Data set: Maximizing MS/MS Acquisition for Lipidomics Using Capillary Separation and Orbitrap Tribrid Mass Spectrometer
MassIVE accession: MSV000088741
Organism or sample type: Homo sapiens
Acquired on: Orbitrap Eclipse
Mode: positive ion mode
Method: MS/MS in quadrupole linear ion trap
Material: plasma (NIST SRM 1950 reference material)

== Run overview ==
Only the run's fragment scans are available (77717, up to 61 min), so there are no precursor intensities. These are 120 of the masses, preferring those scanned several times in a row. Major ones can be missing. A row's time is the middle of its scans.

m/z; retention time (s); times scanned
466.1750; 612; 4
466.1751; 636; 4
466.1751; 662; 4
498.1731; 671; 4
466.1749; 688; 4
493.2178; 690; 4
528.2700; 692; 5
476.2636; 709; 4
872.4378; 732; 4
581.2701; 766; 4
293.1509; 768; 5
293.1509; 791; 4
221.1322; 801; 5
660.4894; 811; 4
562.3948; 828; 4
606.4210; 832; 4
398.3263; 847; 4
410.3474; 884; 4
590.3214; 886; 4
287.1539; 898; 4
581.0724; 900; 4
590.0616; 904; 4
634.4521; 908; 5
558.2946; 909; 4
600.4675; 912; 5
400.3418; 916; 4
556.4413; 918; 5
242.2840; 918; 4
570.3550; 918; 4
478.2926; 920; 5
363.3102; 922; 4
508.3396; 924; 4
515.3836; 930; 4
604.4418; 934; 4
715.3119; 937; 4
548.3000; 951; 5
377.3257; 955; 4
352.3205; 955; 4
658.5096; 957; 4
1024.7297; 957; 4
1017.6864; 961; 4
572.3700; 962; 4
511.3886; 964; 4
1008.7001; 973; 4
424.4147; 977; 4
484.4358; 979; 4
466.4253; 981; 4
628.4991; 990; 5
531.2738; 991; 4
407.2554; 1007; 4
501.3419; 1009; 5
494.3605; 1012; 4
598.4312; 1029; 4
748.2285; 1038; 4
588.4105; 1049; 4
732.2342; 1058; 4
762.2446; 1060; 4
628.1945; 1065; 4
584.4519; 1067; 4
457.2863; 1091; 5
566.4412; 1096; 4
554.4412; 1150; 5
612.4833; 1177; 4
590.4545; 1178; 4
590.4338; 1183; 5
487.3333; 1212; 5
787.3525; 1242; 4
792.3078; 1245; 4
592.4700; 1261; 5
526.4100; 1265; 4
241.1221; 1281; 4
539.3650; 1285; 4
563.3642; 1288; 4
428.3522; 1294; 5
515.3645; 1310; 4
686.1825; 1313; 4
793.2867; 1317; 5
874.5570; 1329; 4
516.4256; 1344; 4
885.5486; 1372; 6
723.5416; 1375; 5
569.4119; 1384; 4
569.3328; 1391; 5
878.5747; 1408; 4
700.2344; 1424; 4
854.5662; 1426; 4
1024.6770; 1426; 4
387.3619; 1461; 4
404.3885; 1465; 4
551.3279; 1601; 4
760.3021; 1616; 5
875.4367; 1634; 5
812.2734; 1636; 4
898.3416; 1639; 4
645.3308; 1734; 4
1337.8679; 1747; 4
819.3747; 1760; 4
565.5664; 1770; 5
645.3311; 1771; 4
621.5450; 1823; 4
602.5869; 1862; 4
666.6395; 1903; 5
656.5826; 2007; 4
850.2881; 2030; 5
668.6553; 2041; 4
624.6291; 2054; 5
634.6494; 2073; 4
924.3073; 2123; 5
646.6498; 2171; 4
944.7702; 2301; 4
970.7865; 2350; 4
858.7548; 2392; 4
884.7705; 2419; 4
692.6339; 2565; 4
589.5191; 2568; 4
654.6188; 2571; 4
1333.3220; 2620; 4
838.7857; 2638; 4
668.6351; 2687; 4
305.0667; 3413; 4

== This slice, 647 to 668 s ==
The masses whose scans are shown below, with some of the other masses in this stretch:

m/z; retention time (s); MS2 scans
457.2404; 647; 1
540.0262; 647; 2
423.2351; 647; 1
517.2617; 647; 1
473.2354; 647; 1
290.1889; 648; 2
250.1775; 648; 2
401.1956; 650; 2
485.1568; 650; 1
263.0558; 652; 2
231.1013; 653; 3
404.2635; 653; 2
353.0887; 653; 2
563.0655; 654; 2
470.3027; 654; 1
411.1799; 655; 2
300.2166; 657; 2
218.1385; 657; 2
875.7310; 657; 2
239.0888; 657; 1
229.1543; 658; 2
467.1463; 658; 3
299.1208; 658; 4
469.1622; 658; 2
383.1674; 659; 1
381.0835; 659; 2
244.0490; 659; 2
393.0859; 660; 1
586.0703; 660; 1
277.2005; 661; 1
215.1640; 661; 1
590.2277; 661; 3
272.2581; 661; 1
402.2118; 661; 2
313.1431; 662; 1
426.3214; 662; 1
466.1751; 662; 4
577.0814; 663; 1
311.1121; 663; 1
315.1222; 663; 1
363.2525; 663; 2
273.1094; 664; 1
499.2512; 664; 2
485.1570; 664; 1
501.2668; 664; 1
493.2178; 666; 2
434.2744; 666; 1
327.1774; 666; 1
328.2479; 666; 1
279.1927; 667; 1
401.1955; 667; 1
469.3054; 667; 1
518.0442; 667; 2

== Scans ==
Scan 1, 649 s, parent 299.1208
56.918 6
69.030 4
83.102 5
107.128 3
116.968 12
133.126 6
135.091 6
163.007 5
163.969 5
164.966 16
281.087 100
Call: C17H19N2OS+; most likely C17H18N2OS as [M+H]+. No structure assigned. A better scan would help confirm this. Confidence 0.92.
Ranked candidates for C17H18N2OS [M+H]+: Cc1ccc2nc(SCC(C)(O)c3ccccc3)[nH]c2c1 (21%); none of these (79%)
Fragment ions: 281.087 = C17H15NOS+•; 135.091 = C8H11N2+

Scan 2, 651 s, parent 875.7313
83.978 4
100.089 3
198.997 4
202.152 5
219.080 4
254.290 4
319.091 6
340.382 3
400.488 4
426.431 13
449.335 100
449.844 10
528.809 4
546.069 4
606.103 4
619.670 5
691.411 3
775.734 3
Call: Ion formula probably C52H100NaO8+. This ion alone may not settle the call.

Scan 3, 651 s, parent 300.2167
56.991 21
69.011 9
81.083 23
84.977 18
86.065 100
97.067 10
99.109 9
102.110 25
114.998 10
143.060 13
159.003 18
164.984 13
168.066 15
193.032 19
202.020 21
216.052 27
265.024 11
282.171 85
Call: Ion formula probably C16H30NO4+. A better scan would help confirm this. Some main peaks are unassigned, so the spectrum may be mixed.

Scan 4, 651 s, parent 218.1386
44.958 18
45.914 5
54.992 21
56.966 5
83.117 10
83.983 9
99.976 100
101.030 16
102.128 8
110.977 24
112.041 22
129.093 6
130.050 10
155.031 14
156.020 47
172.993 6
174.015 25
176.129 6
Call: Ion formula probably C10H20NO4+. Some main peaks are unassigned, so the spectrum may be mixed.

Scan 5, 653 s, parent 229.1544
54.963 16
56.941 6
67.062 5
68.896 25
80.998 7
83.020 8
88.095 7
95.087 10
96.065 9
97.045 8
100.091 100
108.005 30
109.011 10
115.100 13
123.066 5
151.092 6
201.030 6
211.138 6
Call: Ion formula probably C11H21N2O3+. A better scan would help confirm this. Some main peaks are unassigned, so the spectrum may be mixed.

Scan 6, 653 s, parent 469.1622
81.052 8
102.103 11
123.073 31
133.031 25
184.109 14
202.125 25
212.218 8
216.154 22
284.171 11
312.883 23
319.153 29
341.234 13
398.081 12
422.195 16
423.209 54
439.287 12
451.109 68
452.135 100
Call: Mass differences fit NH3 to 452.135. Formula: undetermined. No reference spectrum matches.

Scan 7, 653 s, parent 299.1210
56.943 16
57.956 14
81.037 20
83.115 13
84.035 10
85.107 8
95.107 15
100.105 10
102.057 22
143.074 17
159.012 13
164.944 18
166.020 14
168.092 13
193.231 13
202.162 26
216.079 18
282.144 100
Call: The ion is C17H19N2OS+. A better scan would help confirm this. Some main peaks are unassigned, so the spectrum may be mixed.

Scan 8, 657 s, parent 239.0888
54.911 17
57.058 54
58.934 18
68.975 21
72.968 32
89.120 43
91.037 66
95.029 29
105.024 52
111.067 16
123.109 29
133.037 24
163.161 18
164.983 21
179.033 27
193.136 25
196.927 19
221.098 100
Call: Formula: undetermined. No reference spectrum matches.

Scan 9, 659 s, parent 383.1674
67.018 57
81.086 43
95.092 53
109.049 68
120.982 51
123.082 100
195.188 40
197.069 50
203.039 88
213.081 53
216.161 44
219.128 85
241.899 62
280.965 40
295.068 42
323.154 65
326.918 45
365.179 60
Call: Formula: undetermined. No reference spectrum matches.

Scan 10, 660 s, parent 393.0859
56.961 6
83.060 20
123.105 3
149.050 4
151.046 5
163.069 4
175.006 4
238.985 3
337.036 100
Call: Tentative formulas, best first: C16H17N4O6S+ 0.21. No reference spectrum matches.

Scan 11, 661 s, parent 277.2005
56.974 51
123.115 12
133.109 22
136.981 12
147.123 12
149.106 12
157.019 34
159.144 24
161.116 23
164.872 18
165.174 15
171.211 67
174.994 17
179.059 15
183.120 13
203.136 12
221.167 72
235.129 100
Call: Formula: undetermined. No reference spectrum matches.

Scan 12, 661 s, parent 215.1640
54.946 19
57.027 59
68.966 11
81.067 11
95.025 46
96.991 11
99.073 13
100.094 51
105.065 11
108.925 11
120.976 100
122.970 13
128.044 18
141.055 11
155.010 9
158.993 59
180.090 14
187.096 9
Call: Formula: undetermined. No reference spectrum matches.

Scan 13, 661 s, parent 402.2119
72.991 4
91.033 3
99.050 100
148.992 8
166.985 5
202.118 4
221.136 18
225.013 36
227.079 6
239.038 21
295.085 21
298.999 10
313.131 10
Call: Likely siloxane background ion. A better scan would help confirm this. Confidence 0.93.

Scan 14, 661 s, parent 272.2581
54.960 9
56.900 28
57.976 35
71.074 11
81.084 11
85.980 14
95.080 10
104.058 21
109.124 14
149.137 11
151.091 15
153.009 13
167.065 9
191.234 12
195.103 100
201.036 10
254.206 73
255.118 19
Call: Ion formula probably C16H34NO2+. Some main peaks are unassigned, so the spectrum may be mixed.

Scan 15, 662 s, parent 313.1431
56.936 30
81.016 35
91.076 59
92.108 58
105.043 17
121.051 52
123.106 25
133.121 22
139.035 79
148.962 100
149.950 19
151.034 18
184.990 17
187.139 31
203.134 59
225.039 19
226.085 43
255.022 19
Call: Formula: undetermined. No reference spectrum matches.

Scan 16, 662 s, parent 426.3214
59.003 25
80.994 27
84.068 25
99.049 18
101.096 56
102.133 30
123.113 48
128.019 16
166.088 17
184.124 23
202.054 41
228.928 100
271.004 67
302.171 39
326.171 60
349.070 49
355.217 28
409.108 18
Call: Ion formula probably C24H44NO5+. Some main peaks are unassigned, so the spectrum may be mixed.

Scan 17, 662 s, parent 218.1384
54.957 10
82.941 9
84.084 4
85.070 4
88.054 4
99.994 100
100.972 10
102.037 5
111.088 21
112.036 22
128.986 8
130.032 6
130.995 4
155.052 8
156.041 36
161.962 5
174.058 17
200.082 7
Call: Ion formula probably C10H20NO4+. A better scan would help confirm this. Some main peaks are unassigned, so the spectrum may be mixed.

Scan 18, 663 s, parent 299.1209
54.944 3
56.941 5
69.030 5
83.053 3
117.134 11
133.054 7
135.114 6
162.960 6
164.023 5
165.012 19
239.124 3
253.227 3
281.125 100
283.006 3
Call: The ion is C17H19N2OS+. A better scan would help confirm this. Some main peaks are unassigned, so the spectrum may be mixed.

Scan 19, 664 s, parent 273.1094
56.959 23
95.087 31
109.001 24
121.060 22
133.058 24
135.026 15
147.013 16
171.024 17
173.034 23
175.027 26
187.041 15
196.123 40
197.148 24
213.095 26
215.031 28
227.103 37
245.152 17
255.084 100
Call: Mass differences fit CH2O2 to 227.103. Formula: undetermined. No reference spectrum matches.

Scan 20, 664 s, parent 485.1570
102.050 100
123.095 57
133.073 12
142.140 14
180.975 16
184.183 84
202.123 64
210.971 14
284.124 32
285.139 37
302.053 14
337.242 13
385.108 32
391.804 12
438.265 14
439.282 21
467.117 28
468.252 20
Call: Formula: undetermined. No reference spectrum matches.

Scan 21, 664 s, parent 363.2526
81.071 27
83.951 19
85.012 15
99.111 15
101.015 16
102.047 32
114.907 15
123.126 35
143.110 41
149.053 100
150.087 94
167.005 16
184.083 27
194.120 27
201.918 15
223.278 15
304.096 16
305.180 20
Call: Ion formula probably C22H35O4+. Some main peaks are unassigned, so the spectrum may be mixed.

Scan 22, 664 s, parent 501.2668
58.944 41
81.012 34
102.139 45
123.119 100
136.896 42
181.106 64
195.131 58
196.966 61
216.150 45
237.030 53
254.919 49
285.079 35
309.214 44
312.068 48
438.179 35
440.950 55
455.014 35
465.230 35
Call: Formula: undetermined. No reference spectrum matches.

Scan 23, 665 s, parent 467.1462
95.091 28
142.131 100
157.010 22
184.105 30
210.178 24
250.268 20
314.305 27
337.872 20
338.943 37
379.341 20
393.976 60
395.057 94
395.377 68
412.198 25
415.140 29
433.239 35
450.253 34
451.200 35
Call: Ion formula probably C24H28KO7+. This ion alone may not settle the call. Some main peaks are unassigned, so the spectrum may be mixed.

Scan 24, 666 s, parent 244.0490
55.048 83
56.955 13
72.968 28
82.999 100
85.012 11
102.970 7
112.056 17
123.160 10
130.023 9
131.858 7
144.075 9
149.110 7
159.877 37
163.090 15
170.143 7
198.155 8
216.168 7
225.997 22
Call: Formula: undetermined. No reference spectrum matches.

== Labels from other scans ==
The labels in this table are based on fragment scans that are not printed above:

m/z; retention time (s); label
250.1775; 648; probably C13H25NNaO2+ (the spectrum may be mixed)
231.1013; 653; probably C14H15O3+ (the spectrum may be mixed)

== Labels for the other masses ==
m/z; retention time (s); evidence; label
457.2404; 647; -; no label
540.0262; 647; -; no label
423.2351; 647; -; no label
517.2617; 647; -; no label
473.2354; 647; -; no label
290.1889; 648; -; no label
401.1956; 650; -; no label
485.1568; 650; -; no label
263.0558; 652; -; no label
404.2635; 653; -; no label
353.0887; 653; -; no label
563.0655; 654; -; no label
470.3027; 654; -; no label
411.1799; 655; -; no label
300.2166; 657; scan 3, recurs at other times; tentatively C16H30NO4+ (the spectrum may be mixed) (perhaps background, or a peak's tail)
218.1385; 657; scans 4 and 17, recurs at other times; tentatively C10H20NO4+ (the spectrum may be mixed) (perhaps background, or a peak's tail)
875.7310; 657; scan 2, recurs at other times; tentatively C52H100NaO8+ (perhaps background, or a peak's tail)
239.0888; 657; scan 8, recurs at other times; no label (perhaps background, or a peak's tail)
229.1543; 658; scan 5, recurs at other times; tentatively C11H21N2O3+ (the spectrum may be mixed) (perhaps background, or a peak's tail)
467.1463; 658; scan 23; tentatively C24H28KO7+ (the spectrum may be mixed)
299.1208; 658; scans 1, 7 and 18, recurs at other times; probably C17H18N2OS [M+H]+ (perhaps background, or a peak's tail)
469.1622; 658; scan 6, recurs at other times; no label (perhaps background, or a peak's tail)
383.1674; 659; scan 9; no label
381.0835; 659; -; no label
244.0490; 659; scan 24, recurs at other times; no label (perhaps background, or a peak's tail)
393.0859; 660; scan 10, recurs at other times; no label (perhaps background, or a peak's tail)
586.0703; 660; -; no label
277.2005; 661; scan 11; no label
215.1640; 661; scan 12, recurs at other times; no label (perhaps background, or a peak's tail)
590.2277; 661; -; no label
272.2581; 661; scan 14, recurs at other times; tentatively C16H34NO2+ (the spectrum may be mixed) (perhaps background, or a peak's tail)
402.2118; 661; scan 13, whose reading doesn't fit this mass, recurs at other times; no label (perhaps background, or a peak's tail)
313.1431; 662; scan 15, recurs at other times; no label (perhaps background, or a peak's tail)
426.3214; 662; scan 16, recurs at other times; tentatively C24H44NO5+ (the spectrum may be mixed) (perhaps background, or a peak's tail)
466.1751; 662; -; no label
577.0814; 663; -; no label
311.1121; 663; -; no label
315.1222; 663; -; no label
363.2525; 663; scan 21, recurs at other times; tentatively C22H35O4+ (the spectrum may be mixed) (perhaps background, or a peak's tail)
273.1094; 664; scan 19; no label
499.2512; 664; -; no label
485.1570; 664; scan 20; no label
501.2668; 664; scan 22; no label
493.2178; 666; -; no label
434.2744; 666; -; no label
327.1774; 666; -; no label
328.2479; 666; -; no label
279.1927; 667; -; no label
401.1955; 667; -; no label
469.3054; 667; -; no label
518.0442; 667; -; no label